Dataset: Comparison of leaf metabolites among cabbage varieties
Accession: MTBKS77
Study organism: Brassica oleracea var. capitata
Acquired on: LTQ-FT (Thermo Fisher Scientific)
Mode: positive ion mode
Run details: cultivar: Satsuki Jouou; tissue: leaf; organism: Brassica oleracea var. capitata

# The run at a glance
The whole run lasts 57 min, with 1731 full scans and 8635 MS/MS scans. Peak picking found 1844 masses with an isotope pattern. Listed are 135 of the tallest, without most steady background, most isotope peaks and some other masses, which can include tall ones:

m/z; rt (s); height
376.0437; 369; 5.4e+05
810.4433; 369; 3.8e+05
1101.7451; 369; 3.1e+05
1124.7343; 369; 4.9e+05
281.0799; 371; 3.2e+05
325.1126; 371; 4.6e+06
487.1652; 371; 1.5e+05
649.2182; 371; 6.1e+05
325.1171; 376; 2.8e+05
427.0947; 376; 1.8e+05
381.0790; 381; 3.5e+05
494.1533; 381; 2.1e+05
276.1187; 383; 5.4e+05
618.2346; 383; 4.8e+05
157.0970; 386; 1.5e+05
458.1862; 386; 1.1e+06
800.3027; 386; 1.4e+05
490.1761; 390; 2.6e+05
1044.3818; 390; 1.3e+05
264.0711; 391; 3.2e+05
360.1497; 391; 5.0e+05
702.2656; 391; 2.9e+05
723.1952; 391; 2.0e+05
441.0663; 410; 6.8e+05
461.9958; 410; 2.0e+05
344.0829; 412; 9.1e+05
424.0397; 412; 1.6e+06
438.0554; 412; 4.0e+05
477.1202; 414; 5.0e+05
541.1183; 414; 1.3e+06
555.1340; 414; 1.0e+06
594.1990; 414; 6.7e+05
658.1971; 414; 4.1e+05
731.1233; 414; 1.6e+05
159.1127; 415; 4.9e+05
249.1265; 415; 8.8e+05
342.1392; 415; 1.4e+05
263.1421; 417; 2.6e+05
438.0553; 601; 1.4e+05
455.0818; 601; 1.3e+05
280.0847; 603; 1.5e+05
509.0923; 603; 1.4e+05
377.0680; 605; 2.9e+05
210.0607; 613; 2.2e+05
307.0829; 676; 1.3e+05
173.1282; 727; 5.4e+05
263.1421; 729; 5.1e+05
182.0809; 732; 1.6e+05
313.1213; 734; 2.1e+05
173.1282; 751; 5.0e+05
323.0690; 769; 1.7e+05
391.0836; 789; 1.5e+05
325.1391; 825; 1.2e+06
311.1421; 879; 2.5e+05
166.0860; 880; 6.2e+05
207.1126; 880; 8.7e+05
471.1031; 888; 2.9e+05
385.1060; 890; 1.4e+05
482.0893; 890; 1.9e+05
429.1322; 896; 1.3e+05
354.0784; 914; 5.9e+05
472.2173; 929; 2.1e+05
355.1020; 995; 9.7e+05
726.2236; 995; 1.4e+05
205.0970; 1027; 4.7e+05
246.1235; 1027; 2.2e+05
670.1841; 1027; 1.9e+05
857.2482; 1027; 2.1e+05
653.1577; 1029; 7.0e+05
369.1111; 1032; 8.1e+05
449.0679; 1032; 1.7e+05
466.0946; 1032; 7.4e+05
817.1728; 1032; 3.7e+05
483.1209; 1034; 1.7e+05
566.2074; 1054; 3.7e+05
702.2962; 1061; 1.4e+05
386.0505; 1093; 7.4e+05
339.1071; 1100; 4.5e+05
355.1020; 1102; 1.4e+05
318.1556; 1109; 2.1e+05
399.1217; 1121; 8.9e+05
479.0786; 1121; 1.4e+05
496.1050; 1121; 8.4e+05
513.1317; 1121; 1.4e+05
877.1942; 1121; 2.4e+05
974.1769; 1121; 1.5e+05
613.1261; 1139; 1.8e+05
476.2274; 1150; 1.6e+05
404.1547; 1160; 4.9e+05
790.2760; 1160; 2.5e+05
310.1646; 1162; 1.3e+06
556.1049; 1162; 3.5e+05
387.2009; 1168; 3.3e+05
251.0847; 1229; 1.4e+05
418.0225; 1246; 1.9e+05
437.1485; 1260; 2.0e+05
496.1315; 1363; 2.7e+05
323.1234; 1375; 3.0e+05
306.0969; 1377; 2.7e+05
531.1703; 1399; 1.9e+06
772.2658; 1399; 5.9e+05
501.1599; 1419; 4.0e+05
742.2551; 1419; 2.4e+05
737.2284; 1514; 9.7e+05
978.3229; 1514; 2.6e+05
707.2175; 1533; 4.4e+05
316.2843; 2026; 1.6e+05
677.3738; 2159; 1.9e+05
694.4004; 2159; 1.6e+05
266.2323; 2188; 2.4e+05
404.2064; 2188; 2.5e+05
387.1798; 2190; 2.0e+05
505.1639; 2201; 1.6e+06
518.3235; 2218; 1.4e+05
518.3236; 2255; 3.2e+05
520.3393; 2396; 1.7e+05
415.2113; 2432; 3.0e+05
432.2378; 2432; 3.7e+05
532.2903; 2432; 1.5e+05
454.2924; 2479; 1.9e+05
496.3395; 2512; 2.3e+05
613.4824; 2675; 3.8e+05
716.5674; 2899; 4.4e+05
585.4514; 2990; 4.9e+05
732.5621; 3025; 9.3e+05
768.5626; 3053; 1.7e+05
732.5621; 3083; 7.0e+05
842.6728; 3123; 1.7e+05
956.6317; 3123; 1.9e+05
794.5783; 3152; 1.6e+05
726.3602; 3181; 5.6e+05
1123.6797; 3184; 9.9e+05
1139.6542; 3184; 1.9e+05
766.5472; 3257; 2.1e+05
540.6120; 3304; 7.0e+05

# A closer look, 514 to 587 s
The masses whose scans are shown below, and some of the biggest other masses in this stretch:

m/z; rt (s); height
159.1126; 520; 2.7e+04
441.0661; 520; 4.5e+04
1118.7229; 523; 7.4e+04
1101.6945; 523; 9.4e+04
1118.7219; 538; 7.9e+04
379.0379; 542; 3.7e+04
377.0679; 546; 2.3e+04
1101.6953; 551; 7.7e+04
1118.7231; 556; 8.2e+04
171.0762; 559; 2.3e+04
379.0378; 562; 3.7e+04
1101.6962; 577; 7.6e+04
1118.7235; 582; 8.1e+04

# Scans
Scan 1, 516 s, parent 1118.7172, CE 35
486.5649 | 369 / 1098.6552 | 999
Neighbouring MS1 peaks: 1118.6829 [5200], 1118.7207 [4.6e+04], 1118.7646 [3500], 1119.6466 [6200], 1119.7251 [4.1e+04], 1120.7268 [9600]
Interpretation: Ion formula probably C60H96N9O11+. Another ion of the same compound would help confirm this. Some main peaks are unassigned, so the spectrum may be mixed.

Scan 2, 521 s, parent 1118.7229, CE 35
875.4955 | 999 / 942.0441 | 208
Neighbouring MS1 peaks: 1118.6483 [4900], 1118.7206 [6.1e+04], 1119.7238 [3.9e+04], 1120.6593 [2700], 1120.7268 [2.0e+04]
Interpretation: Ion formula probably C60H96N9O11+. Another ion of the same compound would help confirm this.

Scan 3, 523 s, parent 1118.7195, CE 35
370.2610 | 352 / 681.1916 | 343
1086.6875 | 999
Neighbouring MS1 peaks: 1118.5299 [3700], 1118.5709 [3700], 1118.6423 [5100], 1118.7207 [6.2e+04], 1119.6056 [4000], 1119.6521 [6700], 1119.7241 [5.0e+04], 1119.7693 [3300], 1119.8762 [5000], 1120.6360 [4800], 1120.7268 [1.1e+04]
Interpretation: Ion formula probably C60H96N9O11+. Another ion of the same compound would help confirm this.

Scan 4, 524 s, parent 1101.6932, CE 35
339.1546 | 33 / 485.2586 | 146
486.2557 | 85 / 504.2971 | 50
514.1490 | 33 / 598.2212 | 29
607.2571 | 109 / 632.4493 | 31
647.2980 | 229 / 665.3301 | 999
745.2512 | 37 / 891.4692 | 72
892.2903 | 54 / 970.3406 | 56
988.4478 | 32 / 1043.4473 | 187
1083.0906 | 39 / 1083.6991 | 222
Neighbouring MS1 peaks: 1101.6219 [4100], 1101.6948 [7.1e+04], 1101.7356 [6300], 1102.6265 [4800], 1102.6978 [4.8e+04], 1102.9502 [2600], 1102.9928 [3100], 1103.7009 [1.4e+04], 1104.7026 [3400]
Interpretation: [M+H]+ of C60H92N8O11; a weak lead is Aureobasidin A, CCC(C)C1NC(=O)C2CCCN2C(=O)C(Cc2ccccc2)N(C)C(=O)C(Cc2ccccc2)NC(=O)C(C(C)C)N(C)C(=O)C(C(C)CC)OC(=O)C(C(C)(C)O)N(C)C(=O)C(CC(C)C)NC(=O)C(C(C)C)N(C)C1=O or something close to it. Class: Peptidomimetics. This scan alone may not settle the call.
Assigned peaks: 891.4692 C45H63N8O11+

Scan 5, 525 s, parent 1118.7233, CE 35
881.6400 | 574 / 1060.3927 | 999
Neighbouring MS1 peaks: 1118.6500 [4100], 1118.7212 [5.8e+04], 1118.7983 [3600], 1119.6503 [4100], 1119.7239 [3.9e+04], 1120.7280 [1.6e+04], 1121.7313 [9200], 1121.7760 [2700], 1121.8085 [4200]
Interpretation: Ion formula probably C60H96N9O11+. Another ion of the same compound would help confirm this. Some main peaks are unassigned, so the spectrum may be mixed.

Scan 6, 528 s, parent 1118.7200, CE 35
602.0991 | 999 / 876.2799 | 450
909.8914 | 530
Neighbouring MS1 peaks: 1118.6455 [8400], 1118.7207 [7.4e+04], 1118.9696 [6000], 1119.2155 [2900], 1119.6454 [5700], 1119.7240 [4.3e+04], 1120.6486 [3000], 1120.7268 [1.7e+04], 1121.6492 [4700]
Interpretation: Ion formula probably C60H96N9O11+. Another ion of the same compound would help confirm this. Some main peaks are unassigned, so the spectrum may be mixed.

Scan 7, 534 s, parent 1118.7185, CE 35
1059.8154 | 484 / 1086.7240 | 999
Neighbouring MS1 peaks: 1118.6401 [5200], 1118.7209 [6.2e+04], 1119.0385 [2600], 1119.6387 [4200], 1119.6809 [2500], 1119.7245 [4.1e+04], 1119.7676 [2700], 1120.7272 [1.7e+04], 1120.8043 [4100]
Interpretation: Ion formula probably C60H96N9O11+. Another ion of the same compound would help confirm this.

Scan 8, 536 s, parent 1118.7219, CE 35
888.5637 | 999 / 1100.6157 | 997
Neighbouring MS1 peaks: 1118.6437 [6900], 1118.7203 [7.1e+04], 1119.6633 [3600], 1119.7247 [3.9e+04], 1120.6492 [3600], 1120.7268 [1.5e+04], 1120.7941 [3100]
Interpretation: Ion formula probably C60H96N9O11+. Another ion of the same compound would help confirm this.

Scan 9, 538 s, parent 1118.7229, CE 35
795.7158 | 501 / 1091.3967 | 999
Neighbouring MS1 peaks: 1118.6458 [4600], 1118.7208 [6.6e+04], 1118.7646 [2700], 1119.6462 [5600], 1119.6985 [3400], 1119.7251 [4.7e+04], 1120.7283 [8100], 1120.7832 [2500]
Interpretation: Ion formula probably C60H96N9O11+. Another ion of the same compound would help confirm this. Some main peaks are unassigned, so the spectrum may be mixed.

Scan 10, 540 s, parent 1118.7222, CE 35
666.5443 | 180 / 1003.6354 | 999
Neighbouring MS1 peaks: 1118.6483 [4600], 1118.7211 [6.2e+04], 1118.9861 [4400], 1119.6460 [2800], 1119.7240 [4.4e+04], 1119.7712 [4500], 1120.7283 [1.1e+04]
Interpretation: Ion formula probably C60H96N9O11+. Another ion of the same compound would help confirm this.

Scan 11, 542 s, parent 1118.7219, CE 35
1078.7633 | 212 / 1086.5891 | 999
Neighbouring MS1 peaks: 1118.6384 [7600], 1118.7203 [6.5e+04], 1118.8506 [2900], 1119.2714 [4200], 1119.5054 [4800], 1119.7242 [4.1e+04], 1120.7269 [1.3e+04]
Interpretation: Ion formula probably C60H96N9O11+. Another ion of the same compound would help confirm this. Some main peaks are unassigned, so the spectrum may be mixed.

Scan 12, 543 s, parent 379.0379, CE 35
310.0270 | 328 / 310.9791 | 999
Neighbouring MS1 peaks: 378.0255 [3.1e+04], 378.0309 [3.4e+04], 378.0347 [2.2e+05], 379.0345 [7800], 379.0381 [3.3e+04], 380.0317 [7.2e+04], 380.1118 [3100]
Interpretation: Likely inorganic or metal-containing ion. This scan alone may not settle the call.

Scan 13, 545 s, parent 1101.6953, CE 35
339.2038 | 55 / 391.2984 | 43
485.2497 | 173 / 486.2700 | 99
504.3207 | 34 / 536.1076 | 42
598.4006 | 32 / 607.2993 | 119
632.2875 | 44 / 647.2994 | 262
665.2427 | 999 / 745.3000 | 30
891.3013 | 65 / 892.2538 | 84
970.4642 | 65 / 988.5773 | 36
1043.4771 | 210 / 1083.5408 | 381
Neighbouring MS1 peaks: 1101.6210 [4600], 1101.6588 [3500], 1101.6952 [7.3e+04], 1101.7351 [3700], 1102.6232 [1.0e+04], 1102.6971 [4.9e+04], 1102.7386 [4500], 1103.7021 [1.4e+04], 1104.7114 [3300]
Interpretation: [M+H]+ of C60H92N8O11; a weak lead is Aureobasidin A, CCC(C)C1NC(=O)C2CCCN2C(=O)C(Cc2ccccc2)N(C)C(=O)C(Cc2ccccc2)NC(=O)C(C(C)C)N(C)C(=O)C(C(C)CC)OC(=O)C(C(C)(C)O)N(C)C(=O)C(CC(C)C)NC(=O)C(C(C)C)N(C)C1=O or something close to it.
Assigned peaks: 665.2427 C33H37N4O11+

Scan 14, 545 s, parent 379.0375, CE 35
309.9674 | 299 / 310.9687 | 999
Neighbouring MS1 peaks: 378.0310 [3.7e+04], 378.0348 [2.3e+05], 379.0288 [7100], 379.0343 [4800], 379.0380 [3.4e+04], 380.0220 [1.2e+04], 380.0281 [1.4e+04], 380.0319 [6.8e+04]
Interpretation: Likely inorganic or metal-containing ion. This scan alone may not settle the call.

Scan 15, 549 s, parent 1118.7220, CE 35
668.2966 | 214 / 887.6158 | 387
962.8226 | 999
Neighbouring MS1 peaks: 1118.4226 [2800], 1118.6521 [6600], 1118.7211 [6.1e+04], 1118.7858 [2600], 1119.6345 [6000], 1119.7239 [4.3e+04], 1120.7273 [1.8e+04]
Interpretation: Ion formula probably C60H96N9O11+. Another ion of the same compound would help confirm this. Some main peaks are unassigned, so the spectrum may be mixed.

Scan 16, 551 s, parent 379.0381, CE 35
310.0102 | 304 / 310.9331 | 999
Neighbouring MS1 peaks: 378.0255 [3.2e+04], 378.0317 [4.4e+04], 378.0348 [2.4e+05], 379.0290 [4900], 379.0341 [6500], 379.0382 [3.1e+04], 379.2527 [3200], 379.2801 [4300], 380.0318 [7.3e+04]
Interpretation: Likely inorganic or metal-containing ion. This scan alone may not settle the call.

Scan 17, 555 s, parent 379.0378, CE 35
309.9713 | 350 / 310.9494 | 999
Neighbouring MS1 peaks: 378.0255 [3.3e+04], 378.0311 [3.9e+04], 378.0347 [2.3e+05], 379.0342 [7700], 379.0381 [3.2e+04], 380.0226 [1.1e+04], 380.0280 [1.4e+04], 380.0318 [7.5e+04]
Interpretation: Likely inorganic or metal-containing ion. This scan alone may not settle the call.

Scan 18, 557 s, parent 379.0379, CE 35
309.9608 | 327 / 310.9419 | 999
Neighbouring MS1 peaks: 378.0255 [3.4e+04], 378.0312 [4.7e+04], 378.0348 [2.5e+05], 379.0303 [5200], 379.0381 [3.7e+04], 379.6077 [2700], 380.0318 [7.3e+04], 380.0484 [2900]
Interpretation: Likely inorganic or metal-containing ion. This scan alone may not settle the call.

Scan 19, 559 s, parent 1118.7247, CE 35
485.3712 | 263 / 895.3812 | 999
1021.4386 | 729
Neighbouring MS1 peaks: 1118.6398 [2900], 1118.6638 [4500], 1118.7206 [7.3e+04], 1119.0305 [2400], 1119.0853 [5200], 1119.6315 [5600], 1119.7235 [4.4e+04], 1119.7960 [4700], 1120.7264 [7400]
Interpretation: Ion formula probably C60H96N9O11+. Another ion of the same compound would help confirm this. Some main peaks are unassigned, so the spectrum may be mixed.

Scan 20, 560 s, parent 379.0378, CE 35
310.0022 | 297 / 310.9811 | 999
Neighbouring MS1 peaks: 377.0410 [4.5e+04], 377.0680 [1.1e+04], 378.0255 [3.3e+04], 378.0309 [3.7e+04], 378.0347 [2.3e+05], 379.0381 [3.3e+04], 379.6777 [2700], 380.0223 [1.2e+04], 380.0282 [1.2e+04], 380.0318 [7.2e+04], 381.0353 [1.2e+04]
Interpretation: Likely inorganic or metal-containing ion. This scan alone may not settle the call.

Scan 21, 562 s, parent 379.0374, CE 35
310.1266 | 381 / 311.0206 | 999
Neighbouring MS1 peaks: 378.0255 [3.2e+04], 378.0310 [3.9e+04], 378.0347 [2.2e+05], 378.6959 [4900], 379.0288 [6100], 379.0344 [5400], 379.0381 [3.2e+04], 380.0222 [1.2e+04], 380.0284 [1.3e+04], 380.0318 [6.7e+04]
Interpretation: Likely inorganic or metal-containing ion. This scan alone may not settle the call.

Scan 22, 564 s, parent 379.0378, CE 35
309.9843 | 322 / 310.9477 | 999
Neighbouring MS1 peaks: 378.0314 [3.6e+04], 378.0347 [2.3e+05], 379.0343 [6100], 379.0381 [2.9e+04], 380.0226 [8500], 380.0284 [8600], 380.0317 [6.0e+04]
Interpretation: Likely inorganic or metal-containing ion. This scan alone may not settle the call.

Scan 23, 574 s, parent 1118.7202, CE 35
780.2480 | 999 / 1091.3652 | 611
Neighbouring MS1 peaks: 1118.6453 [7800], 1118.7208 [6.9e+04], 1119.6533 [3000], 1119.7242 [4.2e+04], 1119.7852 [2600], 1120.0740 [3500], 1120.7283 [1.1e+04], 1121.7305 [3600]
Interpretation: Composition C60H96N9O11+; not identified further. Another ion of the same compound would help confirm this. Some main peaks are unassigned, so the spectrum may be mixed.

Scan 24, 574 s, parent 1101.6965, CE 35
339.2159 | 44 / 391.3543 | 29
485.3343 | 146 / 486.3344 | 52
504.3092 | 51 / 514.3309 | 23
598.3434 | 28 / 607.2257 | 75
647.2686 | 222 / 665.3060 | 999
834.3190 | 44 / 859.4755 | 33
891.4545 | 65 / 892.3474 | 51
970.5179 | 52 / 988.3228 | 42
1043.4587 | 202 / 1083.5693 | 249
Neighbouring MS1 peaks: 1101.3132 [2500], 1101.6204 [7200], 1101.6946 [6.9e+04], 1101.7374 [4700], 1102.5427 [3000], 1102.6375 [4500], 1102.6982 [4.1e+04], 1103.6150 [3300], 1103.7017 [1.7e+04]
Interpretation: [M+H]+ of C60H92N8O11; a weak lead is Aureobasidin A, CCC(C)C1NC(=O)C2CCCN2C(=O)C(Cc2ccccc2)N(C)C(=O)C(Cc2ccccc2)NC(=O)C(C(C)C)N(C)C(=O)C(C(C)CC)OC(=O)C(C(C)(C)O)N(C)C(=O)C(CC(C)C)NC(=O)C(C(C)C)N(C)C1=O or something close to it. Class: Peptidomimetics. This scan alone may not settle the call.
Assigned peaks: 891.4545 C45H63N8O11+

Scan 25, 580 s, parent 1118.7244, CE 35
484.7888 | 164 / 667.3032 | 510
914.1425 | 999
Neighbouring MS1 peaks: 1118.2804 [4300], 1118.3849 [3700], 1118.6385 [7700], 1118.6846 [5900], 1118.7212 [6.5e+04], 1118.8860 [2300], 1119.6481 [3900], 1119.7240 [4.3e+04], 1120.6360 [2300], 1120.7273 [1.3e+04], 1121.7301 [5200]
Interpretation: Composition C60H96N9O11+; not identified further. Another ion of the same compound would help confirm this. Some main peaks are unassigned, so the spectrum may be mixed.

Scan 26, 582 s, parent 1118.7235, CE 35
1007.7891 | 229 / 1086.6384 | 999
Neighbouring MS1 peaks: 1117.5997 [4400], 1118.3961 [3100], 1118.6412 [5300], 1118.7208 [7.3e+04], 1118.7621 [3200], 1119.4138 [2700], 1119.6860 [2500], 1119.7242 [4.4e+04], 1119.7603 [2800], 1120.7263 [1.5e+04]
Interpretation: Ion formula probably C60H96N9O11+. Another ion of the same compound would help confirm this. Some main peaks are unassigned, so the spectrum may be mixed.

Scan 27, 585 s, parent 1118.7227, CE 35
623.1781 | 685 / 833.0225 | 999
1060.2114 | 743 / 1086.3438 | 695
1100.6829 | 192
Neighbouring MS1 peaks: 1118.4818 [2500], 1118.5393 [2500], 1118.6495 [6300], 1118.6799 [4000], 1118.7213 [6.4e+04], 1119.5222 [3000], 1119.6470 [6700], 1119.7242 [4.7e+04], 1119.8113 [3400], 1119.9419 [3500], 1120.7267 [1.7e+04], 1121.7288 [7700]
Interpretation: Ion formula probably C60H96N9O11+. Another ion of the same compound would help confirm this. Some main peaks are unassigned, so the spectrum may be mixed.

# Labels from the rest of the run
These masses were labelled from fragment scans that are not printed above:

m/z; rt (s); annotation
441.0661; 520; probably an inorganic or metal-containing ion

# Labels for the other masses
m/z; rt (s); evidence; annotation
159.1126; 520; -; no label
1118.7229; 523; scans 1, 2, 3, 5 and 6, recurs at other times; tentatively C60H96N9O11+ (the spectrum may be mixed) (perhaps background, or a peak's tail)
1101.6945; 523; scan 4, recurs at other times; tentatively Aureobasidin A or an isomer, C60H92N8O11 [M+H]+ (perhaps background, or a peak's tail)
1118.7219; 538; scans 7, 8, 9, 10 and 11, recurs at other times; tentatively C60H96N9O11+ (perhaps background, or a peak's tail)
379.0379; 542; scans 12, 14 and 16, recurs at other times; probably an inorganic or metal-containing ion (perhaps background, or a peak's tail)
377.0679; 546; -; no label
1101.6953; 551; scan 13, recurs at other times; tentatively Aureobasidin A or an isomer, C60H92N8O11 [M+H]+ (perhaps background, or a peak's tail)
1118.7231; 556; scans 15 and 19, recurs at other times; tentatively C60H96N9O11+ (the spectrum may be mixed) (perhaps background, or a peak's tail)
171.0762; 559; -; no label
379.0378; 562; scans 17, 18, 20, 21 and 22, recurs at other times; probably an inorganic or metal-containing ion (perhaps background, or a peak's tail)
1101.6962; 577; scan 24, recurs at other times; tentatively Aureobasidin A or an isomer, C60H92N8O11 [M+H]+ (perhaps background, or a peak's tail)
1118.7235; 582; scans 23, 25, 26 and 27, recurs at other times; probably C60H96N9O11+ (the spectrum may be mixed) (perhaps background, or a peak's tail)